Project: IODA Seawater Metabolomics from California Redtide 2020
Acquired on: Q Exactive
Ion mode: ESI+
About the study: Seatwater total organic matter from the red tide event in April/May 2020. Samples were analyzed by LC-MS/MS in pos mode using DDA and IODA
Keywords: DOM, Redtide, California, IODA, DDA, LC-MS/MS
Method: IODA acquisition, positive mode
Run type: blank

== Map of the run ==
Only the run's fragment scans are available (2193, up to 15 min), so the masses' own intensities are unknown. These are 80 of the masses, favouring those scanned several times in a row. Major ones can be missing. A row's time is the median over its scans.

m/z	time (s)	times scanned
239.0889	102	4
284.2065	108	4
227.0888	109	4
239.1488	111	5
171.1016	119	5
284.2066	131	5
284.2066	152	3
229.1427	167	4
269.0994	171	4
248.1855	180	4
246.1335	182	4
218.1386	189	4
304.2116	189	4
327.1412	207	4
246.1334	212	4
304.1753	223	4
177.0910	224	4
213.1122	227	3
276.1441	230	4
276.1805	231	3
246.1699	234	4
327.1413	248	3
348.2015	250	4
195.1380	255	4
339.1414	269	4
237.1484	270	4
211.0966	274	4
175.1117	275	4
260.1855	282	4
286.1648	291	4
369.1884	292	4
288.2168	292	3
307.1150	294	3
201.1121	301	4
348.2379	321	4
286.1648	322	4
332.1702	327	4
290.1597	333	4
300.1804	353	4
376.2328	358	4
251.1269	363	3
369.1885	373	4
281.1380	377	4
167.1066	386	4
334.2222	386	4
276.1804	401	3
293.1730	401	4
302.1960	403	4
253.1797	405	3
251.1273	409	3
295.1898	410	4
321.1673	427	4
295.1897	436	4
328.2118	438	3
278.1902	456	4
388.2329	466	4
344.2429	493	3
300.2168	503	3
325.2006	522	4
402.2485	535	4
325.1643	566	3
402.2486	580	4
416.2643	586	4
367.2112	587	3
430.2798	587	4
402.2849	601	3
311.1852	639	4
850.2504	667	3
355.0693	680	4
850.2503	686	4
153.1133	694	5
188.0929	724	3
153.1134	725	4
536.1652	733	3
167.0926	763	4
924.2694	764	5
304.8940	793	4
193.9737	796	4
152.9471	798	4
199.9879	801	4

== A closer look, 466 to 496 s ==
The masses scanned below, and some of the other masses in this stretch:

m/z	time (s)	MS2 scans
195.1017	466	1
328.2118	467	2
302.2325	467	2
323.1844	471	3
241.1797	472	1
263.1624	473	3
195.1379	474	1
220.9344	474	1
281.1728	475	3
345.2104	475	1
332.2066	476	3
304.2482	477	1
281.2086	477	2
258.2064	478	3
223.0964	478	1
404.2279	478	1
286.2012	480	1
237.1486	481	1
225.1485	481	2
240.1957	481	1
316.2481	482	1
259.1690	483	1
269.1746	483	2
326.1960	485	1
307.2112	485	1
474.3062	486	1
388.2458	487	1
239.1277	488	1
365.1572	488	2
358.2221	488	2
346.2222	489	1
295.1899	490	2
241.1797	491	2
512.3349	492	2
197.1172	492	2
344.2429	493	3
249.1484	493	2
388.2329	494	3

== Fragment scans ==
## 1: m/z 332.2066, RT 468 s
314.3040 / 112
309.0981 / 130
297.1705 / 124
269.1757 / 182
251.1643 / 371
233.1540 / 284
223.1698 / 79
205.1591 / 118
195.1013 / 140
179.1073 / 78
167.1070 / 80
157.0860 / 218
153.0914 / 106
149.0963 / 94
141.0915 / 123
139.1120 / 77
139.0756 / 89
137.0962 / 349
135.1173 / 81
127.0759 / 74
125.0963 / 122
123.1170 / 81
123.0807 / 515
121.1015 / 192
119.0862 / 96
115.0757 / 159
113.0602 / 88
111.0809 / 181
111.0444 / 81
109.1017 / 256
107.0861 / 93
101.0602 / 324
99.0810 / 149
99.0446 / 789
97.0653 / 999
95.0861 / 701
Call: Ion C16H30NO6+, likely [M+NH4]+ of C16H26O6; structure open.
Annotated peaks:
- 95.0861 C7H11+
- 97.0653 C6H9O+
- 99.0446 C5H7O2+
- 99.0810 C6H11O+
- 101.0602 C5H9O2+
- 107.0861 C8H11+
- 109.1017 C8H13+
- 111.0444 C6H7O2+
- 111.0809 C7H11O+
- 113.0602 C6H9O2+
- 115.0757 C6H11O2+
- 119.0862 C9H11+
- 123.1170 C9H15+
- 125.0963 C8H13O+
- 127.0759 C7H11O2+
- 135.1173 C10H15+ (loss of C6H15NO6)
- 139.0756 C8H11O2+ (loss of C8H19NO4)
- 139.1120 C9H15O+ (loss of C7H15NO5)
- 141.0915 C8H13O2+ (loss of C8H17NO4)
- 149.0963 C10H13O+
- 153.0914 C9H13O2+ (loss of C7H17NO4)
- 157.0860 C8H13O3+ (loss of C8H17NO3)
- 167.1070 C10H15O2+ (loss of C6H15NO4)
- 179.1073 C11H15O2+
- 205.1591 C14H21O+
- 223.1698 C14H23O2+ (loss of C2H7NO4)
- 233.1540 C15H21O2+
- 251.1643 C15H23O3+
- 269.1757 C15H25O4+ (loss of CH5NO2)
- 297.1705 C16H25O5+ (loss of H2O + NH3)

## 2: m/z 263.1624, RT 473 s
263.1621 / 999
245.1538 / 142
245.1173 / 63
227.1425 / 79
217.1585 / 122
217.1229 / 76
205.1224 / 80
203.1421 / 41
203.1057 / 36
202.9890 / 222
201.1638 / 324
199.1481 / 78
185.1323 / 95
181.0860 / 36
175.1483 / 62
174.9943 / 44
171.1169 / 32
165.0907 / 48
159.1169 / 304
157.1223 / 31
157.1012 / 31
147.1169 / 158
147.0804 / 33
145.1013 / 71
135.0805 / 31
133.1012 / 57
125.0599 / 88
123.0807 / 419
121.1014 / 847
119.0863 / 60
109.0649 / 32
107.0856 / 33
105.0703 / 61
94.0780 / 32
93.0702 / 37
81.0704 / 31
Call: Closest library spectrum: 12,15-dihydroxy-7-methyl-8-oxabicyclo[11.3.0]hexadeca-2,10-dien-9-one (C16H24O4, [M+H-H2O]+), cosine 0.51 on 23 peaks; too weak to name it. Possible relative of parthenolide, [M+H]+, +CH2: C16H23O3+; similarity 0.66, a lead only. Tentative formulas, best first: C16H23O3+ 0.86. Under C16H23O3+: fragment formulas: 245.1538 C16H21O2+, 227.1425 C16H19O+, 217.1585 C15H21O+, 217.1229 C14H17O2+, 205.1224 C13H17O2+, 201.1638 C15H21+, 199.1481 C15H19+, 185.1323 C14H17+, 181.0860 C10H13O3+, 175.1483 C13H19+, 165.0907 C10H13O2+, 159.1169 C12H15+, 147.1169 C11H15+, 145.1013 C11H13+, 133.1012 C10H13+, 125.0599 C7H9O2+, 119.0863 C9H11+, 105.0703 C8H9+, 93.0702 C7H9+. Neutral losses: H2O to 245.1538, CH2O2 to 217.1585.

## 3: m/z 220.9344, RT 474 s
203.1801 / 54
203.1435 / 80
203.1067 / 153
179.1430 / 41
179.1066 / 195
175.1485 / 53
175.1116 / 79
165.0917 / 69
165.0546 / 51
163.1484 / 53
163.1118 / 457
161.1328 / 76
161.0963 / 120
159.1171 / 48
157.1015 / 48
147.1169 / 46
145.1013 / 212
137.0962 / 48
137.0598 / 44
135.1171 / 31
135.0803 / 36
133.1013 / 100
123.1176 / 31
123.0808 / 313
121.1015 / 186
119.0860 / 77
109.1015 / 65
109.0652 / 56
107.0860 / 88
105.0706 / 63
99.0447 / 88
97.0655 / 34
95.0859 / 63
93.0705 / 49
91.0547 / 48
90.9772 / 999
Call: No annotation.

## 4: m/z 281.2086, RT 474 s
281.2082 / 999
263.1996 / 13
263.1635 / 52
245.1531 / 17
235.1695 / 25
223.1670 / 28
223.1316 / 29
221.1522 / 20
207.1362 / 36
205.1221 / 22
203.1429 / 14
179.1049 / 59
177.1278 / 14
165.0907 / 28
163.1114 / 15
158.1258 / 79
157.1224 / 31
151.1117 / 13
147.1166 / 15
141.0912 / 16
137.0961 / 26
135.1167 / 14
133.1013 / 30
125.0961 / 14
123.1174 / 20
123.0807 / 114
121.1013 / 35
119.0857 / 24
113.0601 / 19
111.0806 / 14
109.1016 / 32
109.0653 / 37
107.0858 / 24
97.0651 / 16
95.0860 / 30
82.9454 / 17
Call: Neutral losses: H2O to 263.1996.

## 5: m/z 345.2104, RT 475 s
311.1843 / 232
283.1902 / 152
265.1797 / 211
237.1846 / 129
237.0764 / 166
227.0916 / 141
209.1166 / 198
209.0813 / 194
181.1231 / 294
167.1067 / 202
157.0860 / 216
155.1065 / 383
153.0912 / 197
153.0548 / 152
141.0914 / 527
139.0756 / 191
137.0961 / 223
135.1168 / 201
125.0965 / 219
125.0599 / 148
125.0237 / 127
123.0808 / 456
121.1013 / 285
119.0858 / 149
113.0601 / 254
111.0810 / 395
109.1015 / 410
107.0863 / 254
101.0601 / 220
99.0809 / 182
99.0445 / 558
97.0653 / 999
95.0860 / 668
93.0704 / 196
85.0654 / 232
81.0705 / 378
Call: Tentative formulas, best first: C18H33O4S+ 0.18. Low-mass fragments fit 135.1168 C10H15+, 119.0858 C9H11+, 109.1015 C8H13+, 107.0863 C8H11+, 95.0860 C7H11+, 93.0704 C7H9+, 85.0654 C5H9O+, 81.0705 C6H9+.

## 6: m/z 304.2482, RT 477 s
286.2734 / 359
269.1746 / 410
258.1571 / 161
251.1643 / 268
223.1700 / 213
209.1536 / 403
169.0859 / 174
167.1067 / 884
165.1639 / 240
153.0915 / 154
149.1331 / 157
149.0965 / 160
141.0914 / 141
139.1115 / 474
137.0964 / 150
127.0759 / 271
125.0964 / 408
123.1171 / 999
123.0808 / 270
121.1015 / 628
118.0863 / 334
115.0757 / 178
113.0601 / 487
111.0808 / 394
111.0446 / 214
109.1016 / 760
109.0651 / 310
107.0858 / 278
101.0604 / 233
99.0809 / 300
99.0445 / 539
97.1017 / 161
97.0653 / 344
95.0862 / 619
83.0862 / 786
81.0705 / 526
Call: Tentative formulas, best first: C16H34NO4+ 0.62. Under C16H34NO4+: fragment formulas: 223.1700 C14H23O2+, 209.1536 C13H21O2+, 167.1067 C10H15O2+, 165.1639 C12H21+, 153.0915 C9H13O2+, 149.1331 C11H17+, 149.0965 C10H13O+, 141.0914 C8H13O2+, 139.1115 C9H15O+, 127.0759 C7H11O2+, 125.0964 C8H13O+, 123.1171 C9H15+, 115.0757 C6H11O2+, 113.0601 C6H9O2+, 111.0808 C7H11O+, 111.0446 C6H7O2+, 109.1016 C8H13+, 109.0651 C7H9O+, 107.0858 C8H11+, 101.0604 C5H9O2+, 99.0809 C6H11O+, 99.0445 C5H7O2+, 97.1017 C7H13+, 97.0653 C6H9O+, 95.0862 C7H11+, 83.0862 C6H11+, 81.0705 C6H9+.

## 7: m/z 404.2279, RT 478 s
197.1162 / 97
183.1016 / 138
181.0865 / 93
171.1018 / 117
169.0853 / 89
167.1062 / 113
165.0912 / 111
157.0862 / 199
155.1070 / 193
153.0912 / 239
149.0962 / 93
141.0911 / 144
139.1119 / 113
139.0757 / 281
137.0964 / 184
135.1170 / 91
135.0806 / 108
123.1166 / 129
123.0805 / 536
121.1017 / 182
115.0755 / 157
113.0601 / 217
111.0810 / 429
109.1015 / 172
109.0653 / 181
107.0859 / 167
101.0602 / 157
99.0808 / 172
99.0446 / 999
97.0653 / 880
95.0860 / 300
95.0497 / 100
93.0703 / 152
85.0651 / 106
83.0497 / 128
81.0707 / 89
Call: Ion formula probably C19H34NO8+. Another ion of the same compound would help confirm this.
Annotated peaks:
- 81.0707 C6H9+
- 83.0497 C5H7O+
- 85.0651 C5H9O+
- 93.0703 C7H9+
- 95.0497 C6H7O+
- 95.0860 C7H11+
- 97.0653 C6H9O+
- 99.0446 C5H7O2+
- 99.0808 C6H11O+
- 101.0602 C5H9O2+
- 107.0859 C8H11+
- 109.0653 C7H9O+
- 109.1015 C8H13+
- 111.0810 C7H11O+
- 113.0601 C6H9O2+
- 115.0755 C6H11O2+
- 123.1166 C9H15+
- 135.0806 C9H11O+
- 135.1170 C10H15+
- 139.0757 C8H11O2+
- 139.1119 C9H15O+
- 141.0911 C8H13O2+
- 149.0962 C10H13O+
- 153.0912 C9H13O2+
- 155.1070 C9H15O2+
- 157.0862 C8H13O3+
- 165.0912 C10H13O2+
- 167.1062 C10H15O2+
- 171.1018 C9H15O3+
- 181.0865 C10H13O3+
- 183.1016 C10H15O3+

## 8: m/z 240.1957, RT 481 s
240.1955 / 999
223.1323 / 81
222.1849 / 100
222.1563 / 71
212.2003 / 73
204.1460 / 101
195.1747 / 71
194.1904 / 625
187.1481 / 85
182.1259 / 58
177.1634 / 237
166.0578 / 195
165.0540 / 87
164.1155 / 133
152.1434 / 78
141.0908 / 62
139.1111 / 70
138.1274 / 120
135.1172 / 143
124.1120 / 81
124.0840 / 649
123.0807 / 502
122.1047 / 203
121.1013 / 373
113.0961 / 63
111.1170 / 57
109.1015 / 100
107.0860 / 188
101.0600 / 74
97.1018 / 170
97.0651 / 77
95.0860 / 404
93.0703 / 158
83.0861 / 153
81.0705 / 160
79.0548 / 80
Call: Ion formula C14H26NO2+; adduct and structure open.
Annotated peaks:
- 79.0548 C6H7+ (loss of C8H19NO2)
- 81.0705 C6H9+ (loss of C8H17NO2)
- 83.0861 C6H11+ (loss of C8H15NO2)
- 93.0703 C7H9+ (loss of C7H17NO2)
- 95.0860 C7H11+ (loss of C7H15NO2)
- 97.0651 C6H9O+ (loss of C8H17NO)
- 97.1018 C7H13+ (loss of C7H13NO2)
- 101.0600 C5H9O2+ (loss of C9H17N)
- 107.0860 C8H11+ (loss of C6H15NO2)
- 109.1015 C8H13+ (loss of C6H13NO2)
- 111.1170 C8H15+ (loss of C6H11NO2)
- 113.0961 C7H13O+ (loss of C7H13NO)
- 124.1120 C8H14N+ (loss of C6H12O2)
- 135.1172 C10H15+ (loss of C4H11NO2)
- 138.1274 C9H16N+ (loss of C5H10O2)
- 141.0908 C8H13O2+ (loss of C6H13N)
- 152.1434 C10H18N+ (loss of C4H8O2)
- 177.1634 C13H21+ (loss of CH5NO2)
- 187.1481 C14H19+ (loss of 2 H2O + NH3)
- 194.1904 C13H24N+ (loss of CH2O2)
- 195.1747 C13H23O+ (loss of CH3NO)
- 212.2003 C13H26NO+ (loss of CO)
- 222.1849 C14H24NO+ (loss of H2O)
- 240.1955 C14H26NO2+ precursor

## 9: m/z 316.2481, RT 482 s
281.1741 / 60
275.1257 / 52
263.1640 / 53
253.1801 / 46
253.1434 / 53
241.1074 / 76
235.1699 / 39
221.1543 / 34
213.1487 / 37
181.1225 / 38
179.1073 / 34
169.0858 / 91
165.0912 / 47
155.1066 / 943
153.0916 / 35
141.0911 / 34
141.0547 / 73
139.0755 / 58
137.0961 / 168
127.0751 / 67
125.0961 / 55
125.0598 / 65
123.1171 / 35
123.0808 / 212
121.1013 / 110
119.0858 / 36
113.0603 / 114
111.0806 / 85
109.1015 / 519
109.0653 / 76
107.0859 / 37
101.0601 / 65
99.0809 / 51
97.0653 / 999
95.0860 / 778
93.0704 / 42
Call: Ion C17H34NO4+, likely [M+NH4]+ of C17H30O4; structure open.
Annotated peaks:
- 93.0704 C7H9+
- 95.0860 C7H11+
- 97.0653 C6H9O+
- 99.0809 C6H11O+
- 101.0601 C5H9O2+
- 109.0653 C7H9O+
- 109.1015 C8H13+
- 111.0806 C7H11O+
- 113.0603 C6H9O2+
- 125.0598 C7H9O2+
- 125.0961 C8H13O+ (loss of C9H21NO3)
- 127.0751 C7H11O2+ (loss of C10H23NO2)
- 139.0755 C8H11O2+
- 141.0547 C7H9O3+
- 155.1066 C9H15O2+ (loss of C8H19NO2)
- 165.0912 C10H13O2+
- 169.0858 C9H13O3+
- 253.1801 C15H25O3+

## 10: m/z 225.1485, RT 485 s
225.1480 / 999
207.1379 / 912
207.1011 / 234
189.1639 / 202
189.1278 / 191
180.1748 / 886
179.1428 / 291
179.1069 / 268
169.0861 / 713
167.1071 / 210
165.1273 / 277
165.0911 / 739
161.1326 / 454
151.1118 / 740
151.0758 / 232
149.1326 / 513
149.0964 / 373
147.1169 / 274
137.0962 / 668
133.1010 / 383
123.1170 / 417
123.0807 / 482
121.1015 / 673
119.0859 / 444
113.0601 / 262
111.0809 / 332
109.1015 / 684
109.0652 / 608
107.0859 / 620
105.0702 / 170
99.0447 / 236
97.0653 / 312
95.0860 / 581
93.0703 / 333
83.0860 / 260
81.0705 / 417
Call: Ion C13H21O3+, likely [M+H]+ of C13H20O3; structure open. A better scan would help confirm this.
Annotated peaks:
- 81.0705 C6H9+ (loss of C7H12O3)
- 83.0860 C6H11+ (loss of C7H10O3)
- 93.0703 C7H9+ (loss of C6H12O3)
- 95.0860 C7H11+ (loss of C6H10O3)
- 97.0653 C6H9O+ (loss of C7H12O2)
- 99.0447 C5H7O2+ (loss of C8H14O)
- 105.0702 C8H9+ (loss of C5H12O3)
- 107.0859 C8H11+ (loss of C5H10O3)
- 109.0652 C7H9O+ (loss of C6H12O2)
- 109.1015 C8H13+ (loss of C5H8O3)
- 111.0809 C7H11O+ (loss of C6H10O2)
- 113.0601 C6H9O2+ (loss of C7H12O)
- 119.0859 C9H11+ (loss of C4H10O3)
- 123.1170 C9H15+ (loss of C4H6O3)
- 133.1010 C10H13+ (loss of C3H8O3)
- 147.1169 C11H15+ (loss of C2H6O3)
- 149.0964 C10H13O+ (loss of C3H8O2)
- 149.1326 C11H17+ (loss of C2H4O3)
- 151.0758 C9H11O2+ (loss of C4H10O)
- 151.1118 C10H15O+ (loss of C3H6O2)
- 161.1326 C12H17+ (loss of CH2O2 + H2O)
- 165.0911 C10H13O2+ (loss of C3H8O)
- 165.1273 C11H17O+ (loss of C2H4O2)
- 167.1071 C10H15O2+ (loss of C3H6O)
- 169.0861 C9H13O3+ (loss of C4H8)
- 179.1069 C11H15O2+ (loss of C2H6O)
- 179.1428 C12H19O+ (loss of CH2O2)
- 189.1278 C13H17O+ (loss of 2 H2O)
- 207.1379 C13H19O2+ (loss of H2O)
- 225.1480 C13H21O3+ precursor

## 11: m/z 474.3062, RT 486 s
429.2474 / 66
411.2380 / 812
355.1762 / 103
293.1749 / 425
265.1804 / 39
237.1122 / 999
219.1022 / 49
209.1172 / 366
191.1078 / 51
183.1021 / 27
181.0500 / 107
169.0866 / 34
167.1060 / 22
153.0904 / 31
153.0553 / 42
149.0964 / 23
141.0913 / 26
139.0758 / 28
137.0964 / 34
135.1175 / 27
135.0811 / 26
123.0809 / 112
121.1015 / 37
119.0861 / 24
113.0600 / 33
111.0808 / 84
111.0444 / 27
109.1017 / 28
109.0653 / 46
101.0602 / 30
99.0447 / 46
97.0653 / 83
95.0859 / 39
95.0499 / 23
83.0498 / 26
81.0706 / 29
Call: Ion formula probably C24H44NO8+. This spectrum alone may not be enough to confirm it.
Annotated peaks:
- 97.0653 C6H9O+
- 99.0447 C5H7O2+
- 109.0653 C7H9O+
- 111.0808 C7H11O+
- 153.0553 C8H9O3+
- 181.0500 C9H9O4+
- 191.1078 C12H15O2+
- 209.1172 C12H17O3+
- 219.1022 C13H15O3+
- 237.1122 C13H17O4+
- 411.2380 C22H35O7+
- 429.2474 C22H37O8+ (loss of C2H7N)

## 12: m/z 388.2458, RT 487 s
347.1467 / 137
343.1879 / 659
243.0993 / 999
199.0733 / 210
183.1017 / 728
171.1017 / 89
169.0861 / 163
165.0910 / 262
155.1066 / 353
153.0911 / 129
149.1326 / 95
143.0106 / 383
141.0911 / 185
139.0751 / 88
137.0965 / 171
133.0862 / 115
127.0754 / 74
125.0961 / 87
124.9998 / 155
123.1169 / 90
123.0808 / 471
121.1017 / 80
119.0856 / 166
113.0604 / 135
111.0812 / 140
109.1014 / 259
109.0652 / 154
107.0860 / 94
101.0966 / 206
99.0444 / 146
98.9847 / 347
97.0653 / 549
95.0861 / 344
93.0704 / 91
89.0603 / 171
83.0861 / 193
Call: Ion C16H39NO7P+, likely [M+NH4]+ of C16H35O7P; structure open.
Annotated peaks:
- 83.0861 C6H11+
- 89.0603 C4H9O2+
- 93.0704 C7H9+
- 95.0861 C7H11+
- 97.0653 C6H9O+
- 98.9847 H4O4P+
- 99.0444 C5H7O2+
- 101.0966 C6H13O+
- 107.0860 C8H11+
- 109.0652 C7H9O+
- 109.1014 C8H13+
- 111.0812 C7H11O+
- 113.0604 C6H9O2+
- 119.0856 C9H11+
- 123.1169 C9H15+
- 124.9998 C2H6O4P+
- 125.0961 C8H13O+
- 127.0754 C7H11O2+
- 133.0862 C6H13O3+
- 139.0751 C8H11O2+
- 141.0911 C8H13O2+
- 143.0106 C2H8O5P+
- 149.1326 C11H17+
- 153.0911 C9H13O2+
- 155.1066 C9H15O2+
- 165.0910 C10H13O2+
- 169.0861 C9H13O3+
- 171.1017 C9H15O3+
- 183.1017 C10H15O3+
- 199.0733 C6H16O5P+ (loss of C10H23NO2)
- 243.0993 C8H20O6P+ (loss of C8H19NO)
- 343.1879 C14H32O7P+ (loss of C2H7N)

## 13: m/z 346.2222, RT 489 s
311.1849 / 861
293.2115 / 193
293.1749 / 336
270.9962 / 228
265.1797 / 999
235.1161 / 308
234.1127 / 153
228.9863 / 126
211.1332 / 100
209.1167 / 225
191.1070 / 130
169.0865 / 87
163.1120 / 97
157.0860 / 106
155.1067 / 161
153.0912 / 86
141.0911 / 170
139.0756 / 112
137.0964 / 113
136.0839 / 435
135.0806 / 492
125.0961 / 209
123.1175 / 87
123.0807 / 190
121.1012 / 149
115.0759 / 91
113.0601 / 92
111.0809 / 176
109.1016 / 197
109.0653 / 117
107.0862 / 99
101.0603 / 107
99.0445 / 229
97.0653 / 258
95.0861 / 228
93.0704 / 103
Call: Ion C17H32NO6+, likely [M+NH4]+ of C17H28O6; structure open.
Annotated peaks:
- 93.0704 C7H9+
- 95.0861 C7H11+
- 97.0653 C6H9O+
- 99.0445 C5H7O2+
- 101.0603 C5H9O2+
- 107.0862 C8H11+
- 109.0653 C7H9O+
- 109.1016 C8H13+
- 111.0809 C7H11O+
- 113.0601 C6H9O2+
- 115.0759 C6H11O2+
- 123.1175 C9H15+
- 125.0961 C8H13O+
- 135.0806 C9H11O+
- 139.0756 C8H11O2+
- 141.0911 C8H13O2+
- 153.0912 C9H13O2+ (loss of C8H19NO4)
- 155.1067 C9H15O2+ (loss of C8H17NO4)
- 157.0860 C8H13O3+ (loss of C9H19NO3)
- 163.1120 C11H15O+
- 169.0865 C9H13O3+ (loss of C8H19NO3)
- 211.1332 C12H19O3+ (loss of C5H13NO3)
- 265.1797 C16H25O3+
- 293.1749 C17H25O4+ (loss of 2 H2O + NH3)
- 311.1849 C17H27O5+ (loss of H2O + NH3)

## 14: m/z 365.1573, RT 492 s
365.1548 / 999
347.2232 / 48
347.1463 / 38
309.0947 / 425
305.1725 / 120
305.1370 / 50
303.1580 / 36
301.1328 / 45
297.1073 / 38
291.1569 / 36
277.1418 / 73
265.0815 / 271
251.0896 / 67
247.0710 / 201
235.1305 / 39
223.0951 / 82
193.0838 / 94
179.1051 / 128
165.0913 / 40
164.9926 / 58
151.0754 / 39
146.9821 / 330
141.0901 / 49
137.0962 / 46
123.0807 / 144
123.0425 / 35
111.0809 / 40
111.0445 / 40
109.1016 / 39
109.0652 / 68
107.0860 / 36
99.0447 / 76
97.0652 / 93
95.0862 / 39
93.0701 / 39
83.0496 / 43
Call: Neutral losses: C4H8 to 309.0947, C2H4O2 to 305.1370. Low-mass fragments fit 109.1016 C8H13+, 107.0860 C8H11+, 99.0447 C5H7O2+, 95.0862 C7H11+, 93.0701 C7H9+.

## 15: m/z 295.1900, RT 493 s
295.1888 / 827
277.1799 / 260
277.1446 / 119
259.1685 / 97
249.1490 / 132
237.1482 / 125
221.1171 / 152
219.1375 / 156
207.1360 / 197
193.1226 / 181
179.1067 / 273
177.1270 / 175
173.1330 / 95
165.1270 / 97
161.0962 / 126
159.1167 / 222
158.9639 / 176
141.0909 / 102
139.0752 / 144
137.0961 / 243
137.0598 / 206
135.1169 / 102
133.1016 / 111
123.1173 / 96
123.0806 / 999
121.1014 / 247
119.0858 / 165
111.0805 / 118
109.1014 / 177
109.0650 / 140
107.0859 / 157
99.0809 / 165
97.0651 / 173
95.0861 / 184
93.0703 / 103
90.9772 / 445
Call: Neutral losses: H2O to 277.1799, C2H6O to 249.1490. Low-mass fragments fit 173.1330 C13H17+, 159.1167 C12H15+, 135.1169 C10H15+, 133.1016 C10H13+, 123.1173 C9H15+, 119.0858 C9H11+, 109.1014 C8H13+, 107.0859 C8H11+, 95.0861 C7H11+, 93.0703 C7H9+.

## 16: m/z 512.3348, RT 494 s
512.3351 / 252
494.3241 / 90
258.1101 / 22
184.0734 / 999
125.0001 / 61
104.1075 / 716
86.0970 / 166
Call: A weak lead: LPC 16:0;O, C24H50NO8P, [M+H]+.
Annotated peaks:
- 86.0970 C5H12N+
- 104.1075 C5H14NO+
- 125.0001 C2H6O4P+
- 184.0734 C5H15NO4P+
- 494.3241 C24H49NO7P+ (loss of H2O)
- 512.3351 C24H51NO8P+ precursor

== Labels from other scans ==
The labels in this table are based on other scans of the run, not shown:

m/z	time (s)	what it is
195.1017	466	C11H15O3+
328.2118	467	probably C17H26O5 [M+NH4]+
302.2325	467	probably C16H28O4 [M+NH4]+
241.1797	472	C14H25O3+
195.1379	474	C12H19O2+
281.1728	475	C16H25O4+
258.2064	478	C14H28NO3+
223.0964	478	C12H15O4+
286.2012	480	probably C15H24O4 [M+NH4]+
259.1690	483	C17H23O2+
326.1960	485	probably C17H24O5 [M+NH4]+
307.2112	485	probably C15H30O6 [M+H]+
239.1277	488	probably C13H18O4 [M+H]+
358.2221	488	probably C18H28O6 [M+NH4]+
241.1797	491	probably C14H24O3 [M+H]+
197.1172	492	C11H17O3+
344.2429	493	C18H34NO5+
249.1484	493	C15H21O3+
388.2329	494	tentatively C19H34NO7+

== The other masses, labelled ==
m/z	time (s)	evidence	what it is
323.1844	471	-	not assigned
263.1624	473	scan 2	not assigned
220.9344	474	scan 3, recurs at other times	not assigned (perhaps background, or a peak's tail)
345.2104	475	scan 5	not assigned
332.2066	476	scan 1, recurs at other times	probably C16H26O6 [M+NH4]+ (perhaps background, or a peak's tail)
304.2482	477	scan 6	not assigned
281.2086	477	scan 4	not assigned
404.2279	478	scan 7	tentatively C19H34NO8+
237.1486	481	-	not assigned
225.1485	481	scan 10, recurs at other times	probably C13H20O3 [M+H]+ (perhaps background, or a peak's tail)
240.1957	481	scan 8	C14H26NO2+
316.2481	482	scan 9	probably C17H30O4 [M+NH4]+
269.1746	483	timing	probably [M+H]+ of the molecule that gives 286.2012 (C15H24O4)
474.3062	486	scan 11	tentatively C24H44NO8+
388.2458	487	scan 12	probably C16H35O7P [M+NH4]+
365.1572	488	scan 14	not assigned
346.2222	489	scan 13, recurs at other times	probably C17H28O6 [M+NH4]+ (perhaps background, or a peak's tail)
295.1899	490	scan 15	not assigned
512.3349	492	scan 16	tentatively LPC 16:0;O, C24H50NO8P [M+H]+

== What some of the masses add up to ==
- At 480 s, 2 masses probably come from one molecule, C15H24O4: 286.2012 [M+NH4]+ and 269.1746 [M+H]+.